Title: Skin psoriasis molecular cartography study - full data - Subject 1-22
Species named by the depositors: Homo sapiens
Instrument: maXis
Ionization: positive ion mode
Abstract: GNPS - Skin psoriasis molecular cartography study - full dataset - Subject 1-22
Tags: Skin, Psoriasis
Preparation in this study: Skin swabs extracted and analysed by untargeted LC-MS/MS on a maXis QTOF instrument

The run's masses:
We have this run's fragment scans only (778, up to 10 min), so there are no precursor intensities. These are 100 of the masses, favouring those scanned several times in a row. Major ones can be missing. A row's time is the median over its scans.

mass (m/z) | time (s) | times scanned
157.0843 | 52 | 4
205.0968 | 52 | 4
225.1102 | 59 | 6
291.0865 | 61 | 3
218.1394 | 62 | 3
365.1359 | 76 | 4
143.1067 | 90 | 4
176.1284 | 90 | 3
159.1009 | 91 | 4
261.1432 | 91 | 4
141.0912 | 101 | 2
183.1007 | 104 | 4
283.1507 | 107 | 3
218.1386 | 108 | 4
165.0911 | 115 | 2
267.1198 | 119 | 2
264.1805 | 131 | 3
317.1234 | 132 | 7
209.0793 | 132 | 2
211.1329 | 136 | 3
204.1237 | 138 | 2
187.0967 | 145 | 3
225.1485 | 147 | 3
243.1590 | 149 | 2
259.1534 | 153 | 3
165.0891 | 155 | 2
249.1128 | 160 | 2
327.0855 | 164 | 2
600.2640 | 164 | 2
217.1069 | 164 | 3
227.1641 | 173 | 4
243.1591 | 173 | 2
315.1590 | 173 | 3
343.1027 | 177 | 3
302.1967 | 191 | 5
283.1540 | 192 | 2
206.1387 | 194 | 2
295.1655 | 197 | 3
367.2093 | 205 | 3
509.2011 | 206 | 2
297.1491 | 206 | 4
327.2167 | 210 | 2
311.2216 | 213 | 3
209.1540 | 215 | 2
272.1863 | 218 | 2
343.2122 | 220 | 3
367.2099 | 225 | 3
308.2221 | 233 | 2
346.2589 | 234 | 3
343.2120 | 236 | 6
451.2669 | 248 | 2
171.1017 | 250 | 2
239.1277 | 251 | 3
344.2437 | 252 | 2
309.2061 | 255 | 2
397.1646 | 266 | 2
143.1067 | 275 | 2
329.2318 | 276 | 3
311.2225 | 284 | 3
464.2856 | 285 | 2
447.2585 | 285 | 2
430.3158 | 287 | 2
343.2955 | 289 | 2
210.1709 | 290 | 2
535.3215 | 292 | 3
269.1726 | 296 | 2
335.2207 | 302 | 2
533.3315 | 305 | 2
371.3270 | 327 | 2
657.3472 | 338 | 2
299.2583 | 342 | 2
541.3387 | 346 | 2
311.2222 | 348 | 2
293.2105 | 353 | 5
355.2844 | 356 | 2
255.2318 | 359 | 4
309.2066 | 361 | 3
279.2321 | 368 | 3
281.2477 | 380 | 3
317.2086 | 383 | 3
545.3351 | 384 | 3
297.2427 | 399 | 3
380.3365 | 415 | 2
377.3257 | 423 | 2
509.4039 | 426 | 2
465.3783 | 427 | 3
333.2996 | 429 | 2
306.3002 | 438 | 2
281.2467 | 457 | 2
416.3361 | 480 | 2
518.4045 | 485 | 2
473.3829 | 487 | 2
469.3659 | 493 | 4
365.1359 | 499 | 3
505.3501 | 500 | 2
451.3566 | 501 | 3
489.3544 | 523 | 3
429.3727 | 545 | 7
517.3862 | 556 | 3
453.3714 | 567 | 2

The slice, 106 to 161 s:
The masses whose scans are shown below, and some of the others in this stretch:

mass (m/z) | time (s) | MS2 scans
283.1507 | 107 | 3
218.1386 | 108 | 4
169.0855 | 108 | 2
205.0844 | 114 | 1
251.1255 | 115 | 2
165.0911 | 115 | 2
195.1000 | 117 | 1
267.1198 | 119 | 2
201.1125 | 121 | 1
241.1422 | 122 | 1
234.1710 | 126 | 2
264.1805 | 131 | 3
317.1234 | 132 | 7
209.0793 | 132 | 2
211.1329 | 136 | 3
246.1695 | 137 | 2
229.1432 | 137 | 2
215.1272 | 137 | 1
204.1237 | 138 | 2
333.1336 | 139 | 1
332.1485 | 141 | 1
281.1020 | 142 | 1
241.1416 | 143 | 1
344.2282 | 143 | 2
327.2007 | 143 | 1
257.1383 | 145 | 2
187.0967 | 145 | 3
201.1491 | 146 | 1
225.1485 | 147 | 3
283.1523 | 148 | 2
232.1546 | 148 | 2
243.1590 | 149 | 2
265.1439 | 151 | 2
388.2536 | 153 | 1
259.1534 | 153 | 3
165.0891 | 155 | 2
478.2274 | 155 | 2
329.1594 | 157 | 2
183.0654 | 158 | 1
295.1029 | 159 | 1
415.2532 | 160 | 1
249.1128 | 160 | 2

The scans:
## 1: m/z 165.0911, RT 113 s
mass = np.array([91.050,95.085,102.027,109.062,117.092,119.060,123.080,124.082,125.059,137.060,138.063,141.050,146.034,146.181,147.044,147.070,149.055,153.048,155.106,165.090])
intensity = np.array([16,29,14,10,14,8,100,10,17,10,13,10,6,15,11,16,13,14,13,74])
Ion C10H13O2+, likely [M+H]+ of C10H12O2; structure open.
Peak formulas, by exact mass:
- 95.085 C7H11+ (loss of C3H2O2)
- 123.080 C8H11O+ (loss of C2H2O)
- 125.059 C7H9O2+ (loss of C3H4)
- 137.060 C8H9O2+ (loss of C2H4)
- 165.090 precursor
Candidates for C10H12O2 [M+H]+, with the chance of each:
- (5-ethenylcyclohexa-1,3-dien-1-yl) acetate, C=CC1C=CC=C(OC(C)=O)C1: 0.14
- (4-ethenylcyclohexa-1,5-dien-1-yl) acetate, C=CC1C=CC(OC(C)=O)=CC1: 0.04
- something else: 0.82

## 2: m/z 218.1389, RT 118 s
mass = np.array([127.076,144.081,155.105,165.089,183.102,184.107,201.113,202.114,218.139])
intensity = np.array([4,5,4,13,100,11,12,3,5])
Ion C10H20NO4+, likely [M+NH4]+ of C10H16O4; structure open.
Peak formulas, by exact mass:
- 183.102 C10H15O3+ (loss of H2O + NH3)
- 201.113 C10H17O4+ (loss of NH3)
- 218.139 precursor
Candidates for C10H16O4 [M+NH4]+, with the chance of each:
- 6,9-dioxo-decanoic acid, CC(=O)CCC(=O)CCCCC(=O)O: 0.32
- 2-[1-(carboxymethyl)cyclohexyl]acetic acid, O=C(O)CC1(CC(=O)O)CCCCC1: 0.05
- something else: 0.63

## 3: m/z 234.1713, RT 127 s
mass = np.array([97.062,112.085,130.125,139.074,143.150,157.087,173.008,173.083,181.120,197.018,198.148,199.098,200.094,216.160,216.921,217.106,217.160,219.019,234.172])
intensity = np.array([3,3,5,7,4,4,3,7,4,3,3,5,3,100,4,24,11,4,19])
Ion C11H24NO4+, likely [M+H]+ of C11H23NO4; structure open. A better scan would help confirm this.
Peak formulas, by exact mass:
- 157.087 C8H13O3+
- 216.160 C11H22NO3+ (loss of H2O)
- 234.172 precursor

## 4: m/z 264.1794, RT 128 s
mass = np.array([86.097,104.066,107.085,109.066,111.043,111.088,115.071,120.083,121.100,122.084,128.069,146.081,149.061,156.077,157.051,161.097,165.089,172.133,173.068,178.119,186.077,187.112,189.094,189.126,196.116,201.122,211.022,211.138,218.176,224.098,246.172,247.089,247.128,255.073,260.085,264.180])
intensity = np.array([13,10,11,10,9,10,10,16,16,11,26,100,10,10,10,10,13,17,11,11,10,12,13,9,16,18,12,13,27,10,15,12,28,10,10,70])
Best ion formula, uncertain: C12H26NO5+. A better scan would help confirm this.

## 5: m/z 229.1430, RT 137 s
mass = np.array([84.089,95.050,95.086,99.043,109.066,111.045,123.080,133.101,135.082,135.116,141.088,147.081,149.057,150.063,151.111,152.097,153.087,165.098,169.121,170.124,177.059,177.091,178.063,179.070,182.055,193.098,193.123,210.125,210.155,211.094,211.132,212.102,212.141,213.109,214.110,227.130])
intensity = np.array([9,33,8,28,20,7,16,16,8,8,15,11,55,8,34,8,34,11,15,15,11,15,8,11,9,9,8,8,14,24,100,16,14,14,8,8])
The ion is C12H21O4+.
Peak formulas, by exact mass:
- 95.050 C6H7O+
- 95.086 C7H11+
- 99.043 C5H7O2+
- 111.045 C6H7O2+
- 123.080 C8H11O+
- 133.101 C10H13+
- 135.116 C10H15+ (loss of C2H6O4)
- 147.081 C10H11O+
- 151.111 C10H15O+ (loss of C2H6O3)
- 169.121 C10H17O2+ (loss of C2H4O2)
- 177.091 C11H13O2+
- 193.123 C12H17O2+ (loss of 2 H2O)
- 211.132 C12H19O3+ (loss of H2O)

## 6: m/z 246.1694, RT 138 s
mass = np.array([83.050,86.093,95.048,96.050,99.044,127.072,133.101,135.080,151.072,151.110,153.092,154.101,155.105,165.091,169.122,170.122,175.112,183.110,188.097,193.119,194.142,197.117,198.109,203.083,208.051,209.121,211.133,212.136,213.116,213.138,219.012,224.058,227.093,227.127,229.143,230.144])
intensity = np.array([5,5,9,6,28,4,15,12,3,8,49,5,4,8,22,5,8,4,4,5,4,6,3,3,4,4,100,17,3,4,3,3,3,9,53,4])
The ion is C12H24NO4+.
Peak formulas, by exact mass:
- 99.044 C5H7O2+
- 133.101 C10H13+
- 135.080 C9H11O+
- 151.110 C10H15O+
- 153.092 C9H13O2+
- 165.091 C10H13O2+
- 169.122 C10H17O2+ (loss of C2H7NO2)
- 175.112 C12H15O+
- 197.117 C11H17O3+
- 211.133 C12H19O3+ (loss of H2O + NH3)
- 229.143 C12H21O4+ (loss of NH3)

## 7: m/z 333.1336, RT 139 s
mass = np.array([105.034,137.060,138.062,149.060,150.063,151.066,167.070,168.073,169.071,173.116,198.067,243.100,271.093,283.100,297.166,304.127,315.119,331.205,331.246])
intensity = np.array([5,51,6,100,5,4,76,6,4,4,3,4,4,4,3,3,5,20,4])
The ion is C18H21O6+. A better scan would help confirm this.
Peak formulas, by exact mass:
- 105.034 C7H5O+
- 137.060 C8H9O2+
- 149.060 C9H9O2+
- 167.070 C9H11O3+
- 169.071 C5H13O6+

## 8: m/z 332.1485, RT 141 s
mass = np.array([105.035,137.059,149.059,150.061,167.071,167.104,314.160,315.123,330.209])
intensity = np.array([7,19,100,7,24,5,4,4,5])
The ion is C18H22NO5+.
Peak formulas, by exact mass:
- 137.059 C8H9O2+
- 149.059 C9H9O2+
- 167.071 C9H11O3+
- 315.123 C18H19O5+ (loss of NH3)

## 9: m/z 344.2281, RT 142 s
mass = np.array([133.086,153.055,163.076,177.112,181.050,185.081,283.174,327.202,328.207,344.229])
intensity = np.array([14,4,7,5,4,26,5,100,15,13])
heptaethylene glycol, OCCOCCOCCOCCOCCOCCOCCO; C14H30O8, [M+NH4]+. No standard was run. Likely class: Organooxygen compounds.
Peak formulas, by exact mass:
- 133.086 C6H13O3+ (piece *CCOCCOCCO)
- 163.076 C10H11O2+
- 177.112 C8H17O4+ (piece *CCOCCOCCOCCO)
- 185.081 C9H13O4+
- 283.174 C12H27O7+ (piece *OCCOCCOCCOCCOCCOCCO)
- 327.202 C14H31O8+ (loss of NH3)
- 344.229 precursor
Candidates for C14H30O8 [M+NH4]+, with the chance of each:
- heptaethylene glycol, OCCOCCOCCOCCOCCOCCOCCO: 0.93
- something else: 0.07

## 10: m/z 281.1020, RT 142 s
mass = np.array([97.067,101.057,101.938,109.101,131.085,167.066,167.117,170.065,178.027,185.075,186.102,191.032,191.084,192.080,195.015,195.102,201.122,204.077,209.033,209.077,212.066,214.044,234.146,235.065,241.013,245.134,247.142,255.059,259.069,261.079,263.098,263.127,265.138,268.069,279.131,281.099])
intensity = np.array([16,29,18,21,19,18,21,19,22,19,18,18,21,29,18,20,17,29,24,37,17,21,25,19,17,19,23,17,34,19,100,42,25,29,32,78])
The ion is C14H17O6+. A better scan would help confirm this.

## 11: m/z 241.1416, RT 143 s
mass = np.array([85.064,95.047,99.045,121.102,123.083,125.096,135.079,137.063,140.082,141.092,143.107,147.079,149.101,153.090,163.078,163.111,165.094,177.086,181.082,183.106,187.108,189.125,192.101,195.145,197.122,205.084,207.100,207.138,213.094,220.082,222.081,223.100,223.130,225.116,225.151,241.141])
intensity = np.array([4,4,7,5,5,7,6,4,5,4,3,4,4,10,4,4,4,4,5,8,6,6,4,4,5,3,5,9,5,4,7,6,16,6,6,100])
Losses from the precursor: H2O to 223.130. Low-mass fragments fit 143.107 C8H15O2+.

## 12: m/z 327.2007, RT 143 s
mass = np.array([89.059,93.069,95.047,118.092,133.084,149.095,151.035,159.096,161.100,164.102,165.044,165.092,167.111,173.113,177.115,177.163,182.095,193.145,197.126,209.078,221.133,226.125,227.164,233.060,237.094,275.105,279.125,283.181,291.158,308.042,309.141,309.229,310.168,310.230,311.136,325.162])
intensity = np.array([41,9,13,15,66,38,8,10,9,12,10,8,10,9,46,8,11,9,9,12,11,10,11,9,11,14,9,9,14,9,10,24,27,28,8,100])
Elutes with scan 9, and together they fit one molecule, C14H30O8, as [M+NH4]+ there and [M+H]+ here. Without that clue: Low-mass fragments fit 93.069 C7H9+, 89.059 C4H9O2+. Commonly read as 89.059 (polyethylene glycol unit), though other structures fit.

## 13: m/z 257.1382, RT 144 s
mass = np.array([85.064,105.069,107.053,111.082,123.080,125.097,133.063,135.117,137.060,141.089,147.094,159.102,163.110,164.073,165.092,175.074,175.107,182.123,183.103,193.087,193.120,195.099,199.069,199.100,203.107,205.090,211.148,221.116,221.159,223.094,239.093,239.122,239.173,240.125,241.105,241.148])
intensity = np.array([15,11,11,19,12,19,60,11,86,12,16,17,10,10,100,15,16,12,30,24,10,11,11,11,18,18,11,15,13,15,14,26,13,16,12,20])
Best ion formula, uncertain: C13H21O5+. A better scan would help confirm this.

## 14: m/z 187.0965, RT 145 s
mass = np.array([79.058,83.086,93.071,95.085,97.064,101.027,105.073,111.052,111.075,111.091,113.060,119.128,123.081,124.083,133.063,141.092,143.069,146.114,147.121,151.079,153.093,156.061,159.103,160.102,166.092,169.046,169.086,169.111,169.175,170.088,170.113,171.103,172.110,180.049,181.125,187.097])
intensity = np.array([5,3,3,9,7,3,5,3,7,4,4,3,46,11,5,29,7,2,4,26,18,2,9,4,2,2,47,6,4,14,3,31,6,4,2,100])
Ion C9H15O4+, likely [M+H]+ of C9H14O4; structure open.
Peak formulas, by exact mass:
- 83.086 C6H11+
- 95.085 C7H11+ (loss of C2H4O4)
- 97.064 C6H9O+ (loss of C3H6O3)
- 113.060 C6H9O2+ (loss of C3H6O2)
- 123.081 C8H11O+ (loss of CH2O2 + H2O)
- 133.063 C9H9O+ (loss of 3 H2O)
- 141.092 C8H13O2+ (loss of CH2O2)
- 143.069 C7H11O3+ (loss of C2H4O)
- 169.086 C9H13O3+ (loss of H2O)
- 187.097 precursor

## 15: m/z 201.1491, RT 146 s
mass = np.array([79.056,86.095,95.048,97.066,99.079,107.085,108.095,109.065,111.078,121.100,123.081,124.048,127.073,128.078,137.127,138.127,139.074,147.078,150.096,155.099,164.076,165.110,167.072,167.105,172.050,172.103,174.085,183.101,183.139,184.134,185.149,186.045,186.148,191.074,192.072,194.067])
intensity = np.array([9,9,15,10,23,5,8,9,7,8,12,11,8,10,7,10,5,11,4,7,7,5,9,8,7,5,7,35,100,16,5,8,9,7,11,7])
Best ion formula, uncertain: C11H21O3+.
Peak formulas, by exact mass:
- 95.048 C6H7O+
- 97.066 C6H9O+
- 107.085 C8H11+
- 109.065 C7H9O+
- 121.100 C9H13+
- 123.081 C8H11O+
- 139.074 C8H11O2+
- 183.139 C11H19O2+ (loss of H2O)
Candidates for C11H20O3 [M+H]+, with the chance of each:
- 3-capryl propionic acid, CCCCCCCC(=O)CCC(=O)O: 0.14
- 9-acetyl pelargonic acid, CC(=O)CCCCCCCCC(=O)O: 0.03
- something else: 0.83

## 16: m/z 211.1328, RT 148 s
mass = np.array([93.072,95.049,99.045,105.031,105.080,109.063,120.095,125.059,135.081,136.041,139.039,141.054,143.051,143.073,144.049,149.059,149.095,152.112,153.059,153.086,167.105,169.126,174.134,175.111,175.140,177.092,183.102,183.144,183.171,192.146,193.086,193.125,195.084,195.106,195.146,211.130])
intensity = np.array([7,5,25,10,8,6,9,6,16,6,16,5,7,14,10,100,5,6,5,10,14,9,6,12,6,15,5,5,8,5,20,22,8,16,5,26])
The ion is C12H19O3+.
Peak formulas, by exact mass:
- 95.049 C6H7O+
- 99.045 C5H7O2+
- 125.059 C7H9O2+ (loss of C5H10O)
- 135.081 C9H11O+ (loss of C3H8O2)
- 139.039 C7H7O3+ (loss of C5H12)
- 141.054 C7H9O3+ (loss of C5H10)
- 149.059 C9H9O2+
- 149.095 C10H13O+ (loss of C2H6O2)
- 175.111 C12H15O+ (loss of 2 H2O)
- 177.092 C11H13O2+
- 183.102 C10H15O3+ (loss of C2H4)

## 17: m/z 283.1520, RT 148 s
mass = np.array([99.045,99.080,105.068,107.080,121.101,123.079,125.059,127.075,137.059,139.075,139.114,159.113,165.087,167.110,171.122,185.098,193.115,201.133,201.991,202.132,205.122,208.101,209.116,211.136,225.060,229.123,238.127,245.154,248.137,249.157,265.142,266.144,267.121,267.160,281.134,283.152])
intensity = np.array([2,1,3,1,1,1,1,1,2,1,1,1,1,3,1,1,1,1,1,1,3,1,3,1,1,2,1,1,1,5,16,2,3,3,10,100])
Best ion formula, uncertain: C15H23O5+. A better scan would help confirm this.
Peak formulas, by exact mass:
- 99.045 C5H7O2+
- 99.080 C6H11O+
- 121.101 C9H13+
- 123.079 C8H11O+
- 125.059 C7H9O2+
- 127.075 C7H11O2+
- 137.059 C8H9O2+
- 139.075 C8H11O2+
- 205.122 C13H17O2+ (loss of C2H6O3)
- 209.116 C12H17O3+ (loss of C3H6O2)
- 229.123 C15H17O2+ (loss of 3 H2O)
- 265.142 C15H21O4+ (loss of H2O)
- 267.121 C14H19O5+ (loss of CH4)
- 283.152 precursor

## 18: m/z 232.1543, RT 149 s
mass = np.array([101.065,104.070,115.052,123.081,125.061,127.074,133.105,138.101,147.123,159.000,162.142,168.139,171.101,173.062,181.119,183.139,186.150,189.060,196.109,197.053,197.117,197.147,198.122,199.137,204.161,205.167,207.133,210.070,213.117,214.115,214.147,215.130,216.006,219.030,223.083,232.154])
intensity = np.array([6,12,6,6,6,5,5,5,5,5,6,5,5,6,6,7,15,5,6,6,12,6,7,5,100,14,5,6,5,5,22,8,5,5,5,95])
The ion is C11H22NO4+.
Peak formulas, by exact mass:
- 104.070 C4H10NO2+
- 123.081 C8H11O+
- 127.074 C7H11O2+
- 168.139 C10H18NO+ (loss of CH2O2 + H2O)
- 171.101 C9H15O3+ (loss of C2H7NO)
- 186.150 C10H20NO2+ (loss of CH2O2)
- 197.117 C11H17O3+ (loss of H2O + NH3)
- 204.161 C10H22NO3+ (loss of CO)
- 232.154 precursor

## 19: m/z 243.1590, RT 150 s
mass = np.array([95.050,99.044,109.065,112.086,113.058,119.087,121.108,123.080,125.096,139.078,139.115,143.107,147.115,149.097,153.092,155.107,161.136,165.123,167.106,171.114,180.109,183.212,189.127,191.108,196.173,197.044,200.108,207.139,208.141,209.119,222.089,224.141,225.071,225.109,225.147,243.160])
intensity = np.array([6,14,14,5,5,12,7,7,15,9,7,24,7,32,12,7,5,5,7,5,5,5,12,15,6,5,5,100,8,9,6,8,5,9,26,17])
The ion is C13H23O4+.
Peak formulas, by exact mass:
- 95.050 C6H7O+
- 99.044 C5H7O2+
- 109.065 C7H9O+
- 113.058 C6H9O2+
- 123.080 C8H11O+
- 125.096 C8H13O+
- 143.107 C8H15O2+
- 149.097 C10H13O+
- 153.092 C9H13O2+ (loss of C4H10O2)
- 155.107 C9H15O2+ (loss of C4H8O2)
- 167.106 C10H15O2+ (loss of C3H8O2)
- 189.127 C13H17O+ (loss of 3 H2O)
- 191.108 C12H15O2+
- 207.139 C13H19O2+ (loss of 2 H2O)
- 225.147 C13H21O3+ (loss of H2O)
- 243.160 precursor

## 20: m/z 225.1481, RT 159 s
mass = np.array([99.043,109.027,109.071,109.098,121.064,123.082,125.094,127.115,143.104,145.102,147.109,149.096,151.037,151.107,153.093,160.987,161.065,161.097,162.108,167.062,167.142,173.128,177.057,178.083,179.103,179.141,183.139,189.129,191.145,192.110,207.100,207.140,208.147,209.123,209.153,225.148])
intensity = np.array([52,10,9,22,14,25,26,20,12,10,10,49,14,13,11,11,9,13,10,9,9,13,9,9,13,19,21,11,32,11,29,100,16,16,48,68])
The ion is C13H21O3+.

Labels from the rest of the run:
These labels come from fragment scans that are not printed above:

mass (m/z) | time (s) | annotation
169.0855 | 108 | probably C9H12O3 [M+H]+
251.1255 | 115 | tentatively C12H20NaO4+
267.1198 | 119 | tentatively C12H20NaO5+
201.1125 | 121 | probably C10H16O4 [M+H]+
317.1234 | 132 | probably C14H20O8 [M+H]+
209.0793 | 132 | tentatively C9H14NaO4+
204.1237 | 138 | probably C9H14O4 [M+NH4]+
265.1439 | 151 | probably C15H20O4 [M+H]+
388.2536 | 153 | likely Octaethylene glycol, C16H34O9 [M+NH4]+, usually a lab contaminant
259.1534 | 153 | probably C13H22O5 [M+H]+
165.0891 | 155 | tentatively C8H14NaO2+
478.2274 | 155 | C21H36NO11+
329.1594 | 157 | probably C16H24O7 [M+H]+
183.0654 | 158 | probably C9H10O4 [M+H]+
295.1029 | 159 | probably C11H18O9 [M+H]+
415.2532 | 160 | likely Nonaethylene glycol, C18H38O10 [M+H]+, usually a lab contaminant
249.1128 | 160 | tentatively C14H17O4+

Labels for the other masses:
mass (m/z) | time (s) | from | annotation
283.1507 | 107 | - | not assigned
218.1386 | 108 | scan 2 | probably C10H16O4 [M+NH4]+
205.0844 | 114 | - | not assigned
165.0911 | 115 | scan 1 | probably C10H12O2 [M+H]+
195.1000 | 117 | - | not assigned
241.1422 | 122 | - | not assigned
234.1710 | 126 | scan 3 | probably C11H23NO4 [M+H]+
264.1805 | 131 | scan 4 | tentatively C12H26NO5+
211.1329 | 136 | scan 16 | C12H19O3+
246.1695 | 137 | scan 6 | C12H24NO4+
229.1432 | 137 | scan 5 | C12H21O4+
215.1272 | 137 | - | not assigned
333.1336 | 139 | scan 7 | probably C18H21O6+
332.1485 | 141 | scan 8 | C18H22NO5+
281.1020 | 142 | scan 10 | probably C14H17O6+
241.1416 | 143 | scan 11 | not assigned
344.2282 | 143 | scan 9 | heptaethylene glycol, C14H30O8 [M+NH4]+, usually a lab contaminant
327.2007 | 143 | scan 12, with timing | probably [M+H]+ of the molecule that gives 344.2282 (heptaethylene glycol), usually a lab contaminant
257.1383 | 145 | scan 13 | tentatively C13H21O5+
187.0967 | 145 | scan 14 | probably C9H14O4 [M+H]+
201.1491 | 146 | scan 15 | tentatively C11H21O3+
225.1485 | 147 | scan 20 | probably C13H21O3+
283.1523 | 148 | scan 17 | tentatively C15H23O5+
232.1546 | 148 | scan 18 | C11H22NO4+
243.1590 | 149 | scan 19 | C13H23O4+

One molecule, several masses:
- At 143 s, 2 masses probably come from one molecule, heptaethylene glycol (C14H30O8), usually a lab contaminant: 344.2282 [M+NH4]+ and 327.2007 [M+H]+.